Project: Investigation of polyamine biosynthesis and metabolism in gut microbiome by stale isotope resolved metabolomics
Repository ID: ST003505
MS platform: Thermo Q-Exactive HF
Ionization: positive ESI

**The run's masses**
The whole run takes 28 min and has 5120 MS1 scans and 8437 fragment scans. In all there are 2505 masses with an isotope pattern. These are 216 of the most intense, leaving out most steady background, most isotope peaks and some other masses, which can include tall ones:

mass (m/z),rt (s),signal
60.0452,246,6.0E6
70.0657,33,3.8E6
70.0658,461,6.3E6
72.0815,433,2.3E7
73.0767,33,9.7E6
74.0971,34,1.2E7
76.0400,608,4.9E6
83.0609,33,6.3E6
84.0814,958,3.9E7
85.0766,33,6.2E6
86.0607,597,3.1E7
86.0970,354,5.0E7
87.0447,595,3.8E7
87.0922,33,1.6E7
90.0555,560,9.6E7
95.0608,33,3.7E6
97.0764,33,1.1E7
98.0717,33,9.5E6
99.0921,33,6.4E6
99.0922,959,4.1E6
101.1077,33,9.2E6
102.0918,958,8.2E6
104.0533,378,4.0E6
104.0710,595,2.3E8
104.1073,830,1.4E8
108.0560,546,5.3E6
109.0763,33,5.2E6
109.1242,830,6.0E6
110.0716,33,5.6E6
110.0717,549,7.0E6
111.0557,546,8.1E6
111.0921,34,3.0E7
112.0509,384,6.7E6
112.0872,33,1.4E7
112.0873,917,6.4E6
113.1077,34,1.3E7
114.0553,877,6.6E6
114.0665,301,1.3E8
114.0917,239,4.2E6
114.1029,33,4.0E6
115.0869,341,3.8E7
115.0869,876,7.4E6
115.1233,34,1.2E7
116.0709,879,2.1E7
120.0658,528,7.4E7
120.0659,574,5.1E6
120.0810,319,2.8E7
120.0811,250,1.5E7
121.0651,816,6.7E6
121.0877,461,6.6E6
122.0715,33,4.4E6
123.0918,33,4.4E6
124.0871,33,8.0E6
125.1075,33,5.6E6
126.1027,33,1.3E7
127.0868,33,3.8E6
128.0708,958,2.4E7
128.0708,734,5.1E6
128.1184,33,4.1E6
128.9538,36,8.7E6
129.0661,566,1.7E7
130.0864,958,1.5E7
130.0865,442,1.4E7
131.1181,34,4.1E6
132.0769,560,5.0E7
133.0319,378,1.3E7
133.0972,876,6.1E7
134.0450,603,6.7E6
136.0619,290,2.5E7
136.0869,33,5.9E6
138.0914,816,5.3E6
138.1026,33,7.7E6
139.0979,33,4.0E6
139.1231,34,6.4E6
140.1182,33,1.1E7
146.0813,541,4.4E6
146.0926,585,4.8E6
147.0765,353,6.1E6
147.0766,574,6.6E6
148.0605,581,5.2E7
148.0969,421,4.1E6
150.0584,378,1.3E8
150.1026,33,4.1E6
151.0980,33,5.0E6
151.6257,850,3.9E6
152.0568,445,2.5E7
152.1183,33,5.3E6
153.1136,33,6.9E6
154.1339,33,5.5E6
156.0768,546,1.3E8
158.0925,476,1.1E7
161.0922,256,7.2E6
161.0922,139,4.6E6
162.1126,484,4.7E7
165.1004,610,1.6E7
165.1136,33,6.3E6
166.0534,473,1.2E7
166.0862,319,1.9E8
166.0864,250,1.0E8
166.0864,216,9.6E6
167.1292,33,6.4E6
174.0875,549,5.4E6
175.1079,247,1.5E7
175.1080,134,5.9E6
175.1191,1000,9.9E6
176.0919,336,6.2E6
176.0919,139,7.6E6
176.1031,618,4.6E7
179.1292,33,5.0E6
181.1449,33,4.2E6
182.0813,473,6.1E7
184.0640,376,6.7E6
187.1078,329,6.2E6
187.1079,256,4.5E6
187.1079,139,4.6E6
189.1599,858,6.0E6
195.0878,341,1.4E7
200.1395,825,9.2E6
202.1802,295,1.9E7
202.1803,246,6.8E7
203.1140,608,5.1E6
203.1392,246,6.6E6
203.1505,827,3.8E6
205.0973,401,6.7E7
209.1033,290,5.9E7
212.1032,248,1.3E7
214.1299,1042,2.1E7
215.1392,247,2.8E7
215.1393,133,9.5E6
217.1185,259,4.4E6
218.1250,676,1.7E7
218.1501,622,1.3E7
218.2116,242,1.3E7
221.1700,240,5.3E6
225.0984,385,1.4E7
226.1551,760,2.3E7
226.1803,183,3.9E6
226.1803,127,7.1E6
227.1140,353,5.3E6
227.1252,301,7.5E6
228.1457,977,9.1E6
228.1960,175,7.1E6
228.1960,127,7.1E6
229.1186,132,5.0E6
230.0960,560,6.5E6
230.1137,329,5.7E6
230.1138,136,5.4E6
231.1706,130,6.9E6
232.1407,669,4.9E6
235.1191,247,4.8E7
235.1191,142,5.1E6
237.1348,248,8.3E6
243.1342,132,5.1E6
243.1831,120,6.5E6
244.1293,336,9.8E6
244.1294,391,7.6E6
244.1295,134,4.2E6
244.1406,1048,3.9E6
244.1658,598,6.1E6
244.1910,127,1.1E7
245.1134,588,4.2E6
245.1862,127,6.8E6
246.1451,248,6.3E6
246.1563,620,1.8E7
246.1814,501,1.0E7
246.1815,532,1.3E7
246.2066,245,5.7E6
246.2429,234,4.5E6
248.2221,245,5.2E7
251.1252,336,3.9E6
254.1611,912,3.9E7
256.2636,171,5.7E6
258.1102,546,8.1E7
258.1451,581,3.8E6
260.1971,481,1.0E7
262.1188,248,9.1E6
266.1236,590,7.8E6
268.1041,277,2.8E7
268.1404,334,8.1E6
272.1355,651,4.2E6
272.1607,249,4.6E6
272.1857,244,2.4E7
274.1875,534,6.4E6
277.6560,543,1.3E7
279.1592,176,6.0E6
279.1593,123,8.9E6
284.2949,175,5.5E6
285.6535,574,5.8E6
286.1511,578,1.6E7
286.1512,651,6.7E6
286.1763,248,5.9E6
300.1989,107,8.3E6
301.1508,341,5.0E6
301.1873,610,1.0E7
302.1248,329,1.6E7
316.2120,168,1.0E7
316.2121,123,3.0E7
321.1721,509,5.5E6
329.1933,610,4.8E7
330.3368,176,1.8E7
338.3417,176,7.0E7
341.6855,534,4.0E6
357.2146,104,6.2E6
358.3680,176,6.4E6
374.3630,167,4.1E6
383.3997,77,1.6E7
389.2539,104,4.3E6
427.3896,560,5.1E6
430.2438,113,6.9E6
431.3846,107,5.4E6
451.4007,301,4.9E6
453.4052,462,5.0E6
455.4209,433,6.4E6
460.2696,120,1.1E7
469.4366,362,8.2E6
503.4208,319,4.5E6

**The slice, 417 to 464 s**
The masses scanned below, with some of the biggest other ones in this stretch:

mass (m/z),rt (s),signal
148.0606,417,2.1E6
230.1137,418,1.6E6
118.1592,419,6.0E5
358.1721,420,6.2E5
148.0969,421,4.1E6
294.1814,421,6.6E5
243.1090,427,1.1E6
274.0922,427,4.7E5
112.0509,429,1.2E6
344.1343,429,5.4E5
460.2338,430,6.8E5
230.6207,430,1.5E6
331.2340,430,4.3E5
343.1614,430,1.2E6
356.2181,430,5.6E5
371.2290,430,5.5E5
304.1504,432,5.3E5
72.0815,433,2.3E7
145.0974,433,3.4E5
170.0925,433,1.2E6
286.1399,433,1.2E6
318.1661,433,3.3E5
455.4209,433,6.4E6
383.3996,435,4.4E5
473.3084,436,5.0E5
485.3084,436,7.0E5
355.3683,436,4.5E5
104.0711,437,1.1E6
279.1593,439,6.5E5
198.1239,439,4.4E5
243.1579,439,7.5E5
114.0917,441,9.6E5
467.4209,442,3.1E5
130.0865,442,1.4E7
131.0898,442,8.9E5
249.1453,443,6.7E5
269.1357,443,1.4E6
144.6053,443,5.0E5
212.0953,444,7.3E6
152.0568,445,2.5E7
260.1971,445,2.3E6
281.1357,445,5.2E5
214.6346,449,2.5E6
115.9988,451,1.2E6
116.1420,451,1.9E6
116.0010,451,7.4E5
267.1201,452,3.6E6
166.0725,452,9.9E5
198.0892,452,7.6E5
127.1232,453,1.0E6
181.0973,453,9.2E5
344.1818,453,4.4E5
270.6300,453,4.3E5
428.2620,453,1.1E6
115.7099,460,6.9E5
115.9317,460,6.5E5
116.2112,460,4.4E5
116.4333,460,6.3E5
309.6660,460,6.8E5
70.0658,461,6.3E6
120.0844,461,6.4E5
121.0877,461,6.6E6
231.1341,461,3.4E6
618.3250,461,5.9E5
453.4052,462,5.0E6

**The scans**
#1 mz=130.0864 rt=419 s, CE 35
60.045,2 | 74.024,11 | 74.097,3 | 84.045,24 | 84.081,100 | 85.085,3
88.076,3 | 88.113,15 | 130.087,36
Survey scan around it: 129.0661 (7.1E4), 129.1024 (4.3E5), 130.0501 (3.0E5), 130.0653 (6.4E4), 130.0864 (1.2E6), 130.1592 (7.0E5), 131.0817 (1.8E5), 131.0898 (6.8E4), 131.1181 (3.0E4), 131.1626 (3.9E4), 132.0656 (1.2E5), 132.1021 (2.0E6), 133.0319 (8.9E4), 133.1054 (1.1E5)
Composition C6H12NO2+; not identified further. (p = 1.00). Class: Carboxylic acids and derivatives. Possibly formed in the source.
Peak assignments:
- m/z 74.024 C2H4NO2+ (C4H8 lost)
- m/z 84.045 C4H6NO+ (C2H6O lost)
- m/z 84.081 C5H10N+ (CH2O2 lost)
- m/z 130.087 C6H12NO2+ precursor

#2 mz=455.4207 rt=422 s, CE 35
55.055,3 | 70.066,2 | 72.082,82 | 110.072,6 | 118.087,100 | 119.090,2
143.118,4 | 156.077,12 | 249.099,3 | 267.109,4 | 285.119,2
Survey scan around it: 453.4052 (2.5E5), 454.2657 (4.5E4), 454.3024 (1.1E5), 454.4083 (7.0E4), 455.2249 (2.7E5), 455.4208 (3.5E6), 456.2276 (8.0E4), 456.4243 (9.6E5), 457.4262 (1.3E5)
Ranked ion formulas (unconfirmed): C27H55N2O3+ 0.83. If right, neutral C27H54N2O3, [M+H]+. If C27H55N2O3+: fragments: 118.087 C5H12NO2+, 72.082 C4H10N+. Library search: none.

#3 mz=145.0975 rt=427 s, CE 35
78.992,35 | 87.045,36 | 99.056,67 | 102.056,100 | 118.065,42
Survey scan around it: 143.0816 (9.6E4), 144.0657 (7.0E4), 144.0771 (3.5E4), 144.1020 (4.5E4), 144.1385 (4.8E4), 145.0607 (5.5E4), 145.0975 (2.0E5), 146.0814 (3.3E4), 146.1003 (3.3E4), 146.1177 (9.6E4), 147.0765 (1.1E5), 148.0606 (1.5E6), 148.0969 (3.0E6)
Composition C6H13N2O2+; not identified further. (p = 0.93).
Peak assignments:
- m/z 87.045 C4H7O2+ (C2H6N2 lost)
- m/z 99.056 C4H7N2O+ (C2H6O lost)
- m/z 102.056 C4H8NO2+ (C2H5N lost)

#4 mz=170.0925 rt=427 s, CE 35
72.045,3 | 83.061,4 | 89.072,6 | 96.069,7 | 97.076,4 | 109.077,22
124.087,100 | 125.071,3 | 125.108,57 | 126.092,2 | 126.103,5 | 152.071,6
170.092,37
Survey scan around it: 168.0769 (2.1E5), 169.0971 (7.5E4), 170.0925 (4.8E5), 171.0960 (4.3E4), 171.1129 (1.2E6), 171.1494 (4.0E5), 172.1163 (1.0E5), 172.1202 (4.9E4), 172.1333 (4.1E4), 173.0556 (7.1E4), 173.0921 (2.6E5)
[M+H]+ of C7H11N3O2, probably 1-Methyl-L-histidine, Cn1cnc(CC(N)C(=O)O)c1. (p = 0.74).
Peak assignments:
- m/z 83.061 C4H7N2+ (C3H5NO2 lost)
- m/z 89.072 C3H9N2O+ (C4H3NO lost)
- m/z 109.077 C6H9N2+ (CH3NO2 lost)
- m/z 124.087 C6H10N3+ (CH2O2 lost)
- m/z 126.103 C6H12N3+ (CO2 lost)
- m/z 170.092 C7H12N3O2+ precursor
Candidates for C7H11N3O2 [M+H]+, with the chance of each:
- 0.74 1-Methyl-L-histidine, Cn1cnc(CC(N)C(=O)O)c1
- 0.04 3-methylhistidine, Cn1cncc1CC(N)C(=O)O
- 0.22 something else

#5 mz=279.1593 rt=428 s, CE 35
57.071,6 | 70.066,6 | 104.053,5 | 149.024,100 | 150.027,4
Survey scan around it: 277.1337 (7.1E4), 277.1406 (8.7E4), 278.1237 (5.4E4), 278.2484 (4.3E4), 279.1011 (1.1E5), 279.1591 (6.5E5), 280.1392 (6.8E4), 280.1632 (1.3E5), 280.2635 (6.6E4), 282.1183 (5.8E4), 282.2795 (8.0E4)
[M+H]+ of C16H22O4; a weak lead is Dibutyl phthalate, CCCCOC(=O)c1ccccc1C(=O)OCCCC or something close to it. A better scan would help confirm this. (p = 0.55).
Peak assignments:
- m/z 57.071 C4H9+
- m/z 149.024 C8H5O3+ (C8H18O lost)
Candidates for C16H22O4 [M+H]+, with the chance of each:
- 0.35 Dibutyl phthalate, CCCCOC(=O)c1ccccc1C(=O)OCCCC
- 0.09 Diisobutyl phthalate, CC(C)COC(=O)c1ccccc1C(=O)OCC(C)C
- 0.03 MEHP, CCCCC(CC)COC(=O)c1ccccc1C(=O)O
- 0.03 Octyl hydrogen phthalate, CCCCCCCCOC(=O)c1ccccc1C(=O)O
- 0.50 something else

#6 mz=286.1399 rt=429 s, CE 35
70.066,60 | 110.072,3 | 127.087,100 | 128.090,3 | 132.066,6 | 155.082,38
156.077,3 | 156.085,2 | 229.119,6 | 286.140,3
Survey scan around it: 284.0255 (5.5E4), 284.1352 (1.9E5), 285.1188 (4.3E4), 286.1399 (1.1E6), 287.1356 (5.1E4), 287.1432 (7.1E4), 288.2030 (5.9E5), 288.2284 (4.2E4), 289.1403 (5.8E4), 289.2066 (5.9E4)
[M+H]+ of C12H19N3O5; a weak lead is Glycyl-prolyl-hydroxyproline, NCC(=O)N1CCCC1C(=O)N1CC(O)CC1C(=O)O or something close to it. (p = 0.70). Class: Carboxylic acids and derivatives.
Peak assignments:
- m/z 70.066 C4H8N+
- m/z 127.087 C6H11N2O+ (C6H9NO4 lost)
- m/z 132.066 C5H10NO3+ (C7H10N2O2 lost)
- m/z 155.082 C7H11N2O2+ (C5H9NO3 lost)
- m/z 229.119 C10H17N2O4+ (C2H3NO lost)
- m/z 286.140 C12H20N3O5+ precursor

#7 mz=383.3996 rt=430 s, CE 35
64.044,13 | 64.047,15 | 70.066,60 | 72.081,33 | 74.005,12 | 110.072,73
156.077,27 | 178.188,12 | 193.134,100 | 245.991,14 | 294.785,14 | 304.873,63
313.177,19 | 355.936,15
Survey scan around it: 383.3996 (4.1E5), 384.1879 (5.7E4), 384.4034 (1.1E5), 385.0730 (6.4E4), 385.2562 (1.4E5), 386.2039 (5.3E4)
Ion formula probably C24H51N2O+. This ion alone may not settle the call.

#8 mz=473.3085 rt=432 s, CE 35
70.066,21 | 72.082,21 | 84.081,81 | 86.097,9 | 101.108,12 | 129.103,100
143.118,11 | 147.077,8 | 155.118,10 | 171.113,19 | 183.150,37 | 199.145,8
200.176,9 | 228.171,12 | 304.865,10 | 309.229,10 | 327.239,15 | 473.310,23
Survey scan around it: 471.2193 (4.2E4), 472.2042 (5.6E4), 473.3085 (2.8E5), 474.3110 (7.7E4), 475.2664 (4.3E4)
[M+H]+ of C21H40N6O6; a weak lead is CC(NC(=O)C(NC(=O)C(NC(=O)C(N)CCCCN)C(C)C)C(C)C)C(=O)NCC(=O)O or something close to it. (p = 0.59).
Peak assignments:
- m/z 70.066 C4H8N+
- m/z 72.082 C4H10N+
- m/z 84.081 C5H10N+
- m/z 86.097 C5H12N+
- m/z 101.108 C5H13N2+
- m/z 129.103 C6H13N2O+
- m/z 143.118 C7H15N2O+
- m/z 147.077 C5H11N2O3+
- m/z 155.118 C8H15N2O+
- m/z 171.113 C8H15N2O2+
- m/z 183.150 C10H19N2O+
- m/z 199.145 C10H19N2O2+
- m/z 200.176 C10H22N3O+
- m/z 228.171 C11H22N3O2+
- m/z 327.239 C16H31N4O3+ (C5H10N2O3 lost)
- m/z 473.310 C21H41N6O6+ precursor

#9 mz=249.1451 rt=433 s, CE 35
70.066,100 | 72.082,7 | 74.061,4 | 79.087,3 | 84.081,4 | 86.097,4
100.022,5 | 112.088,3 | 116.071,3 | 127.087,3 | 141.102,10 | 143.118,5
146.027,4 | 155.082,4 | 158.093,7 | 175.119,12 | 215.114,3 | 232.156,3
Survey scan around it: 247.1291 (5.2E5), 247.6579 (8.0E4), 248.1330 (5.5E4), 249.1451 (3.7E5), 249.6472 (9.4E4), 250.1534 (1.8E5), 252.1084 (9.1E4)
Composition C10H21N2O5+; not identified further. This ion alone may not settle the call. (p = 0.91).
Peak assignments:
- m/z 70.066 C4H8N+ (C6H13NO5 lost)
- m/z 72.082 C4H10N+ (C6H11NO5 lost)
- m/z 74.061 C3H8NO+ (C7H13NO4 lost)
- m/z 86.097 C5H12N+ (C5H9NO5 lost)
- m/z 141.102 C7H13N2O+ (C3H8O4 lost)
- m/z 143.118 C7H15N2O+ (C3H6O4 lost)
- m/z 155.082 C7H11N2O2+

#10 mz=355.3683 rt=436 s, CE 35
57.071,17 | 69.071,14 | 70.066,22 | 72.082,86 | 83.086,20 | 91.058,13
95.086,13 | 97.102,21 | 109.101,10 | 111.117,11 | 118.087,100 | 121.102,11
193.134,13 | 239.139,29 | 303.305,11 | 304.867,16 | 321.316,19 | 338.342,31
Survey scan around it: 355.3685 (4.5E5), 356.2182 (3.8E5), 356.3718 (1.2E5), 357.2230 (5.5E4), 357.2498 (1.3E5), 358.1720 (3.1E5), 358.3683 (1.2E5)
C22H47N2O+; most likely C22H46N2O as [M+H]+. No structure assigned. (p = 0.74).
Peak assignments:
- m/z 57.071 C4H9+
- m/z 69.071 C5H9+
- m/z 70.066 C4H8N+
- m/z 72.082 C4H10N+
- m/z 83.086 C6H11+
- m/z 95.086 C7H11+
- m/z 97.102 C7H13+
- m/z 109.101 C8H13+
- m/z 111.117 C8H15+
- m/z 121.102 C9H13+
- m/z 338.342 C22H44NO+ (NH3 lost)

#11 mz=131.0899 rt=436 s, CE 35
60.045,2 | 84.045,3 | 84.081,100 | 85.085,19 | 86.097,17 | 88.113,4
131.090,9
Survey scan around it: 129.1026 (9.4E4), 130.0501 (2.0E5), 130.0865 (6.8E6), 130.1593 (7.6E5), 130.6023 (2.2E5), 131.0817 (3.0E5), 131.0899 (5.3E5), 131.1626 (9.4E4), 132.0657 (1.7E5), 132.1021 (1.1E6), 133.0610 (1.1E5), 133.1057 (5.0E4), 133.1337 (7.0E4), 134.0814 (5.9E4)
C6H12NO2+; most likely C6H11NO2 as [M+H]+. No structure assigned. What was isolated is the M+1 isotope of that ion. (p = 0.79) The spectrum may be mixed.

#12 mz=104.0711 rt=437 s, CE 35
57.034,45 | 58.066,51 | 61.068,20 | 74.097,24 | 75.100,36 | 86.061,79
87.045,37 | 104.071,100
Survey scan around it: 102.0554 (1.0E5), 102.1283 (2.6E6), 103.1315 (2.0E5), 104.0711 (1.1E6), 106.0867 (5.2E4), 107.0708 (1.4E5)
Tentatively 3-aminoisobutanoic acid, CC(CN)C(=O)O (C4H9NO2, [M+H]+). (p = 0.68).
Peak assignments:
- m/z 57.034 C3H5O+ (CH5NO lost)
- m/z 58.066 C3H8N+ (CH2O2 lost)
- m/z 86.061 C4H8NO+ (H2O lost)
- m/z 87.045 C4H7O2+ (NH3 lost)
- m/z 104.071 C4H10NO2+ precursor
Candidates for C4H9NO2 [M+H]+, with the chance of each:
- 0.68 3-aminoisobutanoic acid, CC(CN)C(=O)O
- 0.32 something else

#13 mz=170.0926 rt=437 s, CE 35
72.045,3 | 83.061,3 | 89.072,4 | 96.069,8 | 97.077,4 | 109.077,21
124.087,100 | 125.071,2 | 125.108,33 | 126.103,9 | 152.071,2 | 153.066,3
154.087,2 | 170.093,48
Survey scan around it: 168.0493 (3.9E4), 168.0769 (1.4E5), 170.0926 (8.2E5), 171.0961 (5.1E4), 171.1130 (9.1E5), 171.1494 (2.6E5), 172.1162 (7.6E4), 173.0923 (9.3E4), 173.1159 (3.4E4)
[M+H]+ of C7H11N3O2, probably 1-Methyl-L-histidine, Cn1cnc(CC(N)C(=O)O)c1. (p = 0.76).
Peak assignments:
- m/z 97.077 C5H9N2+ (C2H3NO2 lost)
- m/z 109.077 C6H9N2+ (CH3NO2 lost)
- m/z 124.087 C6H10N3+ (CH2O2 lost)
- m/z 126.103 C6H12N3+ (CO2 lost)
- m/z 170.093 C7H12N3O2+ precursor
Candidates for C7H11N3O2 [M+H]+, with the chance of each:
- 0.76 1-Methyl-L-histidine, Cn1cnc(CC(N)C(=O)O)c1
- 0.04 3-methylhistidine, Cn1cncc1CC(N)C(=O)O
- 0.20 something else

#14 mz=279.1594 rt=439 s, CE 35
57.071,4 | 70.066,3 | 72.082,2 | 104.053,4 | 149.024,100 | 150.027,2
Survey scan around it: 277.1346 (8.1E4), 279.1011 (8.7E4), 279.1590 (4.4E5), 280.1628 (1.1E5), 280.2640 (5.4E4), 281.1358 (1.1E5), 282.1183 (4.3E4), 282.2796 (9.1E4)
C16H23O4+; most likely C16H22O4 as [M+H]+. No structure assigned. A better scan would help confirm this. (p = 0.81).
Peak assignments:
- m/z 57.071 C4H9+
- m/z 149.024 C8H5O3+ (C8H18O lost)

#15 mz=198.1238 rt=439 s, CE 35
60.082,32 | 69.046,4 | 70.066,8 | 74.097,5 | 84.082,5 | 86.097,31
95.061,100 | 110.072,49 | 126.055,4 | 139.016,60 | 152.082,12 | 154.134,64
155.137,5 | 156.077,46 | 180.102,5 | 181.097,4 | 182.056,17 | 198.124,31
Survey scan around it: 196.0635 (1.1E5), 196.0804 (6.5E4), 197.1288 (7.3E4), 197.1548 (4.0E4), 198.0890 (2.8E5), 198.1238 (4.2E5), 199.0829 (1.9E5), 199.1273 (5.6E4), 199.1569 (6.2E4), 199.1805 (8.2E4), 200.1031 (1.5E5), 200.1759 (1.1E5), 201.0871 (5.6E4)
Composition C9H16N3O2+; not identified further. (p = 0.98).
Peak assignments:
- m/z 60.082 C3H10N+ (C6H6N2O2 lost)
- m/z 70.066 C4H8N+ (C5H8N2O2 lost)
- m/z 74.097 C4H12N+ (C5H4N2O2 lost)
- m/z 84.082 C5H10N+ (C4H6N2O2 lost)
- m/z 86.097 C5H12N+ (C4H4N2O2 lost)
- m/z 95.061 C5H7N2+ (C4H9NO2 lost)
- m/z 110.072 C5H8N3+ (C4H8O2 lost)
- m/z 152.082 C7H10N3O+ (C2H6O lost)
- m/z 154.134 C8H16N3+ (CO2 lost)
- m/z 156.077 C6H10N3O2+ (C3H6 lost)
- m/z 198.124 C9H16N3O2+ precursor

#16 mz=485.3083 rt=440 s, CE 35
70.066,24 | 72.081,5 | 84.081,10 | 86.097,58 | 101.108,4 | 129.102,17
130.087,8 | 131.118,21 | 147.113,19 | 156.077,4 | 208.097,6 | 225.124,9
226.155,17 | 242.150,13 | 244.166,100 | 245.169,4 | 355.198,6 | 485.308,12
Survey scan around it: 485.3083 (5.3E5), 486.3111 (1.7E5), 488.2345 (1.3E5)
C22H41N6O6+; most likely C22H40N6O6 as [M+H]+. No structure assigned. (p = 0.99).
Peak assignments:
- m/z 70.066 C4H8N+
- m/z 72.081 C4H10N+
- m/z 84.081 C5H10N+
- m/z 86.097 C5H12N+
- m/z 101.108 C5H13N2+
- m/z 129.102 C6H13N2O+
- m/z 130.087 C6H12NO2+
- m/z 131.118 C6H15N2O+
- m/z 147.113 C6H15N2O2+
- m/z 156.077 C6H10N3O2+
- m/z 208.097 C11H14NO3+
- m/z 225.124 C11H17N2O3+
- m/z 226.155 C11H20N3O2+
- m/z 242.150 C11H20N3O3+
- m/z 244.166 C11H22N3O3+
- m/z 355.198 C16H27N4O5+ (C6H14N2O lost)
- m/z 485.308 C22H41N6O6+ precursor
Candidates for C22H40N6O6 [M+H]+, with the chance of each:
- 0.16 CC(C)CC(N)C(=O)NC(CCC(N)=O)C(=O)N1CCCC1C(=O)NC(CCCCN)C(=O)O (in silico)
- 0.05 CCC(C)C(N)C(=O)NC(CCC(N)=O)C(=O)N1CCCC1C(=O)NC(CCCCN)C(=O)O (in silico)
- 0.79 something else

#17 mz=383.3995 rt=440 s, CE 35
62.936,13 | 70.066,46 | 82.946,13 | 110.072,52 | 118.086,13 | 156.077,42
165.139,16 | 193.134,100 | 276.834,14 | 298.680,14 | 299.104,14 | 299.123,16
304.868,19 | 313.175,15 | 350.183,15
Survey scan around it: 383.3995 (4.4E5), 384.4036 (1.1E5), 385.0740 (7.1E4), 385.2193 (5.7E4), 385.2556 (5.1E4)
Composition C24H51N2O+; not identified further. This ion alone may not settle the call.

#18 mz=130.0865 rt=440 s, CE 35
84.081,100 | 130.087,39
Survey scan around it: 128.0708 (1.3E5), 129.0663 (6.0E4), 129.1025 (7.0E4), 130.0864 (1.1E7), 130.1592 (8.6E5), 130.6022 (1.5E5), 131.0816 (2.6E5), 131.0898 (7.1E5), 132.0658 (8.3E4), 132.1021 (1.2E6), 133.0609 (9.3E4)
Composition C6H12NO2+; not identified further. (p = 1.00). Class: Carboxylic acids and derivatives. Possibly formed in the source.
Peak assignments:
- m/z 84.081 C5H10N+ (CH2O2 lost)
- m/z 130.087 C6H12NO2+ precursor

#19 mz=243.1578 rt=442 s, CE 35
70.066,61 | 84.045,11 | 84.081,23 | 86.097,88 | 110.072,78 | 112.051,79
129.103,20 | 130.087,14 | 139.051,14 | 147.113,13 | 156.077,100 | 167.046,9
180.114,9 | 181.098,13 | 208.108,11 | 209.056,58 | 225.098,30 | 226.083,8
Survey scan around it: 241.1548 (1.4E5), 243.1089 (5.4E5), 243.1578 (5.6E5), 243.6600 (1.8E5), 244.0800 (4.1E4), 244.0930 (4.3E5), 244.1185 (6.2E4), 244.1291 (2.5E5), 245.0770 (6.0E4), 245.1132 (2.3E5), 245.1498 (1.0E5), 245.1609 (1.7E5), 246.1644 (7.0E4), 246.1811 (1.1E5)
Small ions: 156.077 C6H10N3O2+, 112.051 C4H6N3O+, 110.072 C5H8N3+, 86.097 C5H12N+, 84.081 C5H10N+, 70.066 C4H8N+. Formula: undetermined. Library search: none. The spectrum may be mixed.

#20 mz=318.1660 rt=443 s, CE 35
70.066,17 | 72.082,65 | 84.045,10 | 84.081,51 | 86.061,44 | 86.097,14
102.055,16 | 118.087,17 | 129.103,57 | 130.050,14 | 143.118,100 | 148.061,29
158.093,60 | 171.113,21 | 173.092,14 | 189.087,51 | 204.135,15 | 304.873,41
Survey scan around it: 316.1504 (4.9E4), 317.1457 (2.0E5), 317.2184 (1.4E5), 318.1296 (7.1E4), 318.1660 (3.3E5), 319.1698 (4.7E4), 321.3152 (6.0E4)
C13H24N3O6+; most likely C13H23N3O6 as [M+H]+. No structure assigned. (p = 0.98).
Peak assignments:
- m/z 70.066 C4H8N+
- m/z 72.082 C4H10N+
- m/z 84.045 C4H6NO+
- m/z 84.081 C5H10N+
- m/z 86.061 C4H8NO+
- m/z 86.097 C5H12N+
- m/z 102.055 C4H8NO2+
- m/z 118.087 C5H12NO2+
- m/z 129.103 C6H13N2O+ (C7H11NO5 lost)
- m/z 130.050 C5H8NO3+ (C8H16N2O3 lost)
- m/z 143.118 C7H15N2O+ (C6H9NO5 lost)
- m/z 148.061 C5H10NO4+ (C8H14N2O2 lost)
- m/z 158.093 C6H12N3O2+ (C7H12O4 lost)
- m/z 171.113 C8H15N2O2+ (C5H9NO4 lost)
- m/z 173.092 C7H13N2O3+ (C6H11NO3 lost)
- m/z 189.087 C7H13N2O4+ (C6H11NO2 lost)
- m/z 204.135 C8H18N3O3+ (C5H6O3 lost)
Candidates for C13H23N3O6 [M+H]+, with the chance of each:
- 0.11 Ala-Val-Glu, CC(N)C(=O)NC(C(=O)NC(CCC(=O)O)C(=O)O)C(C)C
- 0.89 something else

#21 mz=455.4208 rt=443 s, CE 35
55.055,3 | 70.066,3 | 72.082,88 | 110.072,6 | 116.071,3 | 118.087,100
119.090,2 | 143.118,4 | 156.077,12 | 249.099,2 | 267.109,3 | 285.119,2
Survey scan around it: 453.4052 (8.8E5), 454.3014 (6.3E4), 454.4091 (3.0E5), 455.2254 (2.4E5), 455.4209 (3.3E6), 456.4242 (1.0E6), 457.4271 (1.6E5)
Ranked ion formulas (unconfirmed): C27H55N2O3+ 0.84. If right, neutral C27H54N2O3, [M+H]+. If C27H55N2O3+: fragment formulas: 143.118 C7H15N2O+, 118.087 C5H12NO2+, 72.082 C4H10N+. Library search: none.

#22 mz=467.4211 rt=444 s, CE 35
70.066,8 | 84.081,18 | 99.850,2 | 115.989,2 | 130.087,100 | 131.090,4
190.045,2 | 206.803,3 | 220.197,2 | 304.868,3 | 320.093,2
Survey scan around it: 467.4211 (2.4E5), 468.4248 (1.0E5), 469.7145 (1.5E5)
C28H55N2O3+; most likely C28H54N2O3 as [M+H]+. No structure assigned. (p = 0.85).
Peak assignments:
- m/z 70.066 C4H8N+
- m/z 84.081 C5H10N+
- m/z 130.087 C6H12NO2+

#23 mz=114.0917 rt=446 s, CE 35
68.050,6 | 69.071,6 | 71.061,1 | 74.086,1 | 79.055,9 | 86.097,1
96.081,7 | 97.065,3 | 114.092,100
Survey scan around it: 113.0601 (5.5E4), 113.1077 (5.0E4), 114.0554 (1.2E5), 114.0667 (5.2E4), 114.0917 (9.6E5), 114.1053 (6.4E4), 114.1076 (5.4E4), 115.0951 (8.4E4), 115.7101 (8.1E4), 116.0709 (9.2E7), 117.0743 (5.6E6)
Composition C6H12NO+; not identified further. (p = 1.00).
Peak assignments:
- m/z 68.050 C4H6N+ (C2H6O lost)
- m/z 69.071 C5H9+ (CH3NO lost)
- m/z 79.055 C6H7+ (H2O + NH3 lost)
- m/z 86.097 C5H12N+ (CO lost)
- m/z 96.081 C6H10N+ (H2O lost)
- m/z 97.065 C6H9O+ (NH3 lost)
- m/z 114.092 C6H12NO+ precursor

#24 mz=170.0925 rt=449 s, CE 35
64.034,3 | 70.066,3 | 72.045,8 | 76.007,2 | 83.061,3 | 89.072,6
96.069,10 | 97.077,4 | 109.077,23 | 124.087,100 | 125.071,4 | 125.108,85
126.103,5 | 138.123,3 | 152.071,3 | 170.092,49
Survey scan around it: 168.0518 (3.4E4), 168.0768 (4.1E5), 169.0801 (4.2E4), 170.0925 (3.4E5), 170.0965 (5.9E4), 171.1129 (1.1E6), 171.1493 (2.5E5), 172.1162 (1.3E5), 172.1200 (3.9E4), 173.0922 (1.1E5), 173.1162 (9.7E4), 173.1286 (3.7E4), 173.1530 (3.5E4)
[M+H]+ of C7H11N3O2, probably 1-Methyl-L-histidine, Cn1cnc(CC(N)C(=O)O)c1. (p = 0.72).
Peak assignments:
- m/z 72.045 C3H6NO+ (C4H6N2O lost)
- m/z 89.072 C3H9N2O+ (C4H3NO lost)
- m/z 97.077 C5H9N2+ (C2H3NO2 lost)
- m/z 109.077 C6H9N2+ (CH3NO2 lost)
- m/z 124.087 C6H10N3+ (CH2O2 lost)
- m/z 126.103 C6H12N3+ (CO2 lost)
- m/z 170.092 C7H12N3O2+ precursor
Candidates for C7H11N3O2 [M+H]+, with the chance of each:
- 0.72 1-Methyl-L-histidine, Cn1cnc(CC(N)C(=O)O)c1
- 0.04 3-methylhistidine, Cn1cncc1CC(N)C(=O)O
- 0.24 something else

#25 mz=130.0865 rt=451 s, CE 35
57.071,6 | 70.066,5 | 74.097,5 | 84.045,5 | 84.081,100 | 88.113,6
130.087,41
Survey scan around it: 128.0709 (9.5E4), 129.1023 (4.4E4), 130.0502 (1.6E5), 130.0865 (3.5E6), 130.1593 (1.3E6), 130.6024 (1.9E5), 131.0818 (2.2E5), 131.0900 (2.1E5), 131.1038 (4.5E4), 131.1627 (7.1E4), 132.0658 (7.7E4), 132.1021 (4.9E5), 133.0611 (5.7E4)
Composition C6H12NO2+; not identified further. (p = 1.00). Class: Carboxylic acids and derivatives. Possibly formed in the source.
Peak assignments:
- m/z 57.071 C4H9+ (C2H3NO2 lost)
- m/z 70.066 C4H8N+ (C2H4O2 lost)
- m/z 74.097 C4H12N+ (C2O2 lost)
- m/z 84.045 C4H6NO+ (C2H6O lost)
- m/z 84.081 C5H10N+ (CH2O2 lost)
- m/z 130.087 C6H12NO2+ precursor

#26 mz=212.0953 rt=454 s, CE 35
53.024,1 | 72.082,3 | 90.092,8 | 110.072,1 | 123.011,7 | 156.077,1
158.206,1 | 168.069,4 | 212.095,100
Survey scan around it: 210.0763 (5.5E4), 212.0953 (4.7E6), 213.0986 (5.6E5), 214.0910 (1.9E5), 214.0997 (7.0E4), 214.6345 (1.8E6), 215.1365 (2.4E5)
Composition C7H18NO4S+; not identified further. (p = 1.00).
Peak assignments:
- m/z 72.082 C4H10N+ (C3H8O4S lost)
- m/z 90.092 C4H12NO+ (C3H6O3S lost)
- m/z 123.011 C3H7O3S+ (C4H11NO lost)
- m/z 168.069 C5H14NO3S+ (C2H4O lost)
- m/z 212.095 C7H18NO4S+ precursor

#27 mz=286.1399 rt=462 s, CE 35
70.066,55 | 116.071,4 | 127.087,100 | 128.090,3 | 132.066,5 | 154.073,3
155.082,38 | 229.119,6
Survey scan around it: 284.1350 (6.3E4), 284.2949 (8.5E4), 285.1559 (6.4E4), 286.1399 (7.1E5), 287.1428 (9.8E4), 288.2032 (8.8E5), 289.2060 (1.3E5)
[M+H]+ of C12H19N3O5; a weak lead is Glycyl-prolyl-hydroxyproline, NCC(=O)N1CCCC1C(=O)N1CC(O)CC1C(=O)O or something close to it. (p = 0.70).
Peak assignments:
- m/z 70.066 C4H8N+
- m/z 116.071 C5H10NO2+ (C7H10N2O3 lost)
- m/z 127.087 C6H11N2O+ (C6H9NO4 lost)
- m/z 132.066 C5H10NO3+ (C7H10N2O2 lost)
- m/z 155.082 C7H11N2O2+ (C5H9NO3 lost)
- m/z 229.119 C10H17N2O4+ (C2H3NO lost)

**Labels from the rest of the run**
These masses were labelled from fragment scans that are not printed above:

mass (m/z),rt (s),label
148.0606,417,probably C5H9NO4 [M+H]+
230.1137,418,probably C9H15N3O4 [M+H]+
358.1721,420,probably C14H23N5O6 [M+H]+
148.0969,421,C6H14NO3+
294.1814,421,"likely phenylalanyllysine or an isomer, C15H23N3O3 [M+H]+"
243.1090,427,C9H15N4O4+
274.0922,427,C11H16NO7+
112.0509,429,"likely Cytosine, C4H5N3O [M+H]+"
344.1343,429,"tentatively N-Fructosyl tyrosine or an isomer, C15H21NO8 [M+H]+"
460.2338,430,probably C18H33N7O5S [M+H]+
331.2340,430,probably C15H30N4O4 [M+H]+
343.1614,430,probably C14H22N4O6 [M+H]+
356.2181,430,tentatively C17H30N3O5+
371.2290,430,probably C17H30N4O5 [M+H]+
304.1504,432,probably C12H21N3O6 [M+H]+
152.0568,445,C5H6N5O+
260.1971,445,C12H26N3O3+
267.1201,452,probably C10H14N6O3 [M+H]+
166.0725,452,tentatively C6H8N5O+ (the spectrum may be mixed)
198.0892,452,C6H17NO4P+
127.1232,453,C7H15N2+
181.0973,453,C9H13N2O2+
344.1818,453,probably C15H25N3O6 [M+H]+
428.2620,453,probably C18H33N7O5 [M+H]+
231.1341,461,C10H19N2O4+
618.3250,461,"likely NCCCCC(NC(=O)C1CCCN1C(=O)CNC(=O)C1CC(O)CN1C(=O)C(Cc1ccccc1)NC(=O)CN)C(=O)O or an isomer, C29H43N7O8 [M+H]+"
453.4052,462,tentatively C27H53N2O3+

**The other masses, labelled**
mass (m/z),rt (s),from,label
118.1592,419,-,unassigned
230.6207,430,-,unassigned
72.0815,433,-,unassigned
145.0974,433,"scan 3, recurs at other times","C6H13N2O2+ (perhaps background, or a peak's tail)"
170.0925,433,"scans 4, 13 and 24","likely 1-Methyl-L-histidine, C7H11N3O2 [M+H]+"
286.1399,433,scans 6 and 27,"tentatively Glycyl-prolyl-hydroxyproline or an isomer, C12H19N3O5 [M+H]+"
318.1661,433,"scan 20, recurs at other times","probably C13H23N3O6 [M+H]+ (perhaps background, or a peak's tail)"
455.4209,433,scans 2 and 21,unassigned
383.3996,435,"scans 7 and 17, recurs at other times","tentatively C24H51N2O+ (perhaps background, or a peak's tail)"
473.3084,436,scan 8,"tentatively CC(NC(=O)C(NC(=O)C(NC(=O)C(N)CCCCN)C(C)C)C(C)C)C(=O)NCC(=O)O or an isomer, C21H40N6O6 [M+H]+"
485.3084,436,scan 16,probably C22H40N6O6 [M+H]+
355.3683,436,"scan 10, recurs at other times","probably C22H46N2O [M+H]+ (perhaps background, or a peak's tail)"
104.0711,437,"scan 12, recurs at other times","tentatively 3-aminoisobutanoic acid, C4H9NO2 [M+H]+ (perhaps background, or a peak's tail)"
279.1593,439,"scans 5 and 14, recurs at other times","tentatively Dibutyl phthalate or an isomer, C16H22O4 [M+H]+, usually a lab contaminant (perhaps background, or a peak's tail)"
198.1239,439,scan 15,C9H16N3O2+
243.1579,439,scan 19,unassigned
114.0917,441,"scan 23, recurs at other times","C6H12NO+ (perhaps background, or a peak's tail)"
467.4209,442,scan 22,probably C28H54N2O3 [M+H]+
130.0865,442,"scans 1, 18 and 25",C6H12NO2+
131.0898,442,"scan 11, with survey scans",probably an isotope peak of 130.0865
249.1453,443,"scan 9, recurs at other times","probably C10H21N2O5+ (perhaps background, or a peak's tail)"
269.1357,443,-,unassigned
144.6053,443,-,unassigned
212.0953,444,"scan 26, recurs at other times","C7H18NO4S+ (perhaps background, or a peak's tail)"
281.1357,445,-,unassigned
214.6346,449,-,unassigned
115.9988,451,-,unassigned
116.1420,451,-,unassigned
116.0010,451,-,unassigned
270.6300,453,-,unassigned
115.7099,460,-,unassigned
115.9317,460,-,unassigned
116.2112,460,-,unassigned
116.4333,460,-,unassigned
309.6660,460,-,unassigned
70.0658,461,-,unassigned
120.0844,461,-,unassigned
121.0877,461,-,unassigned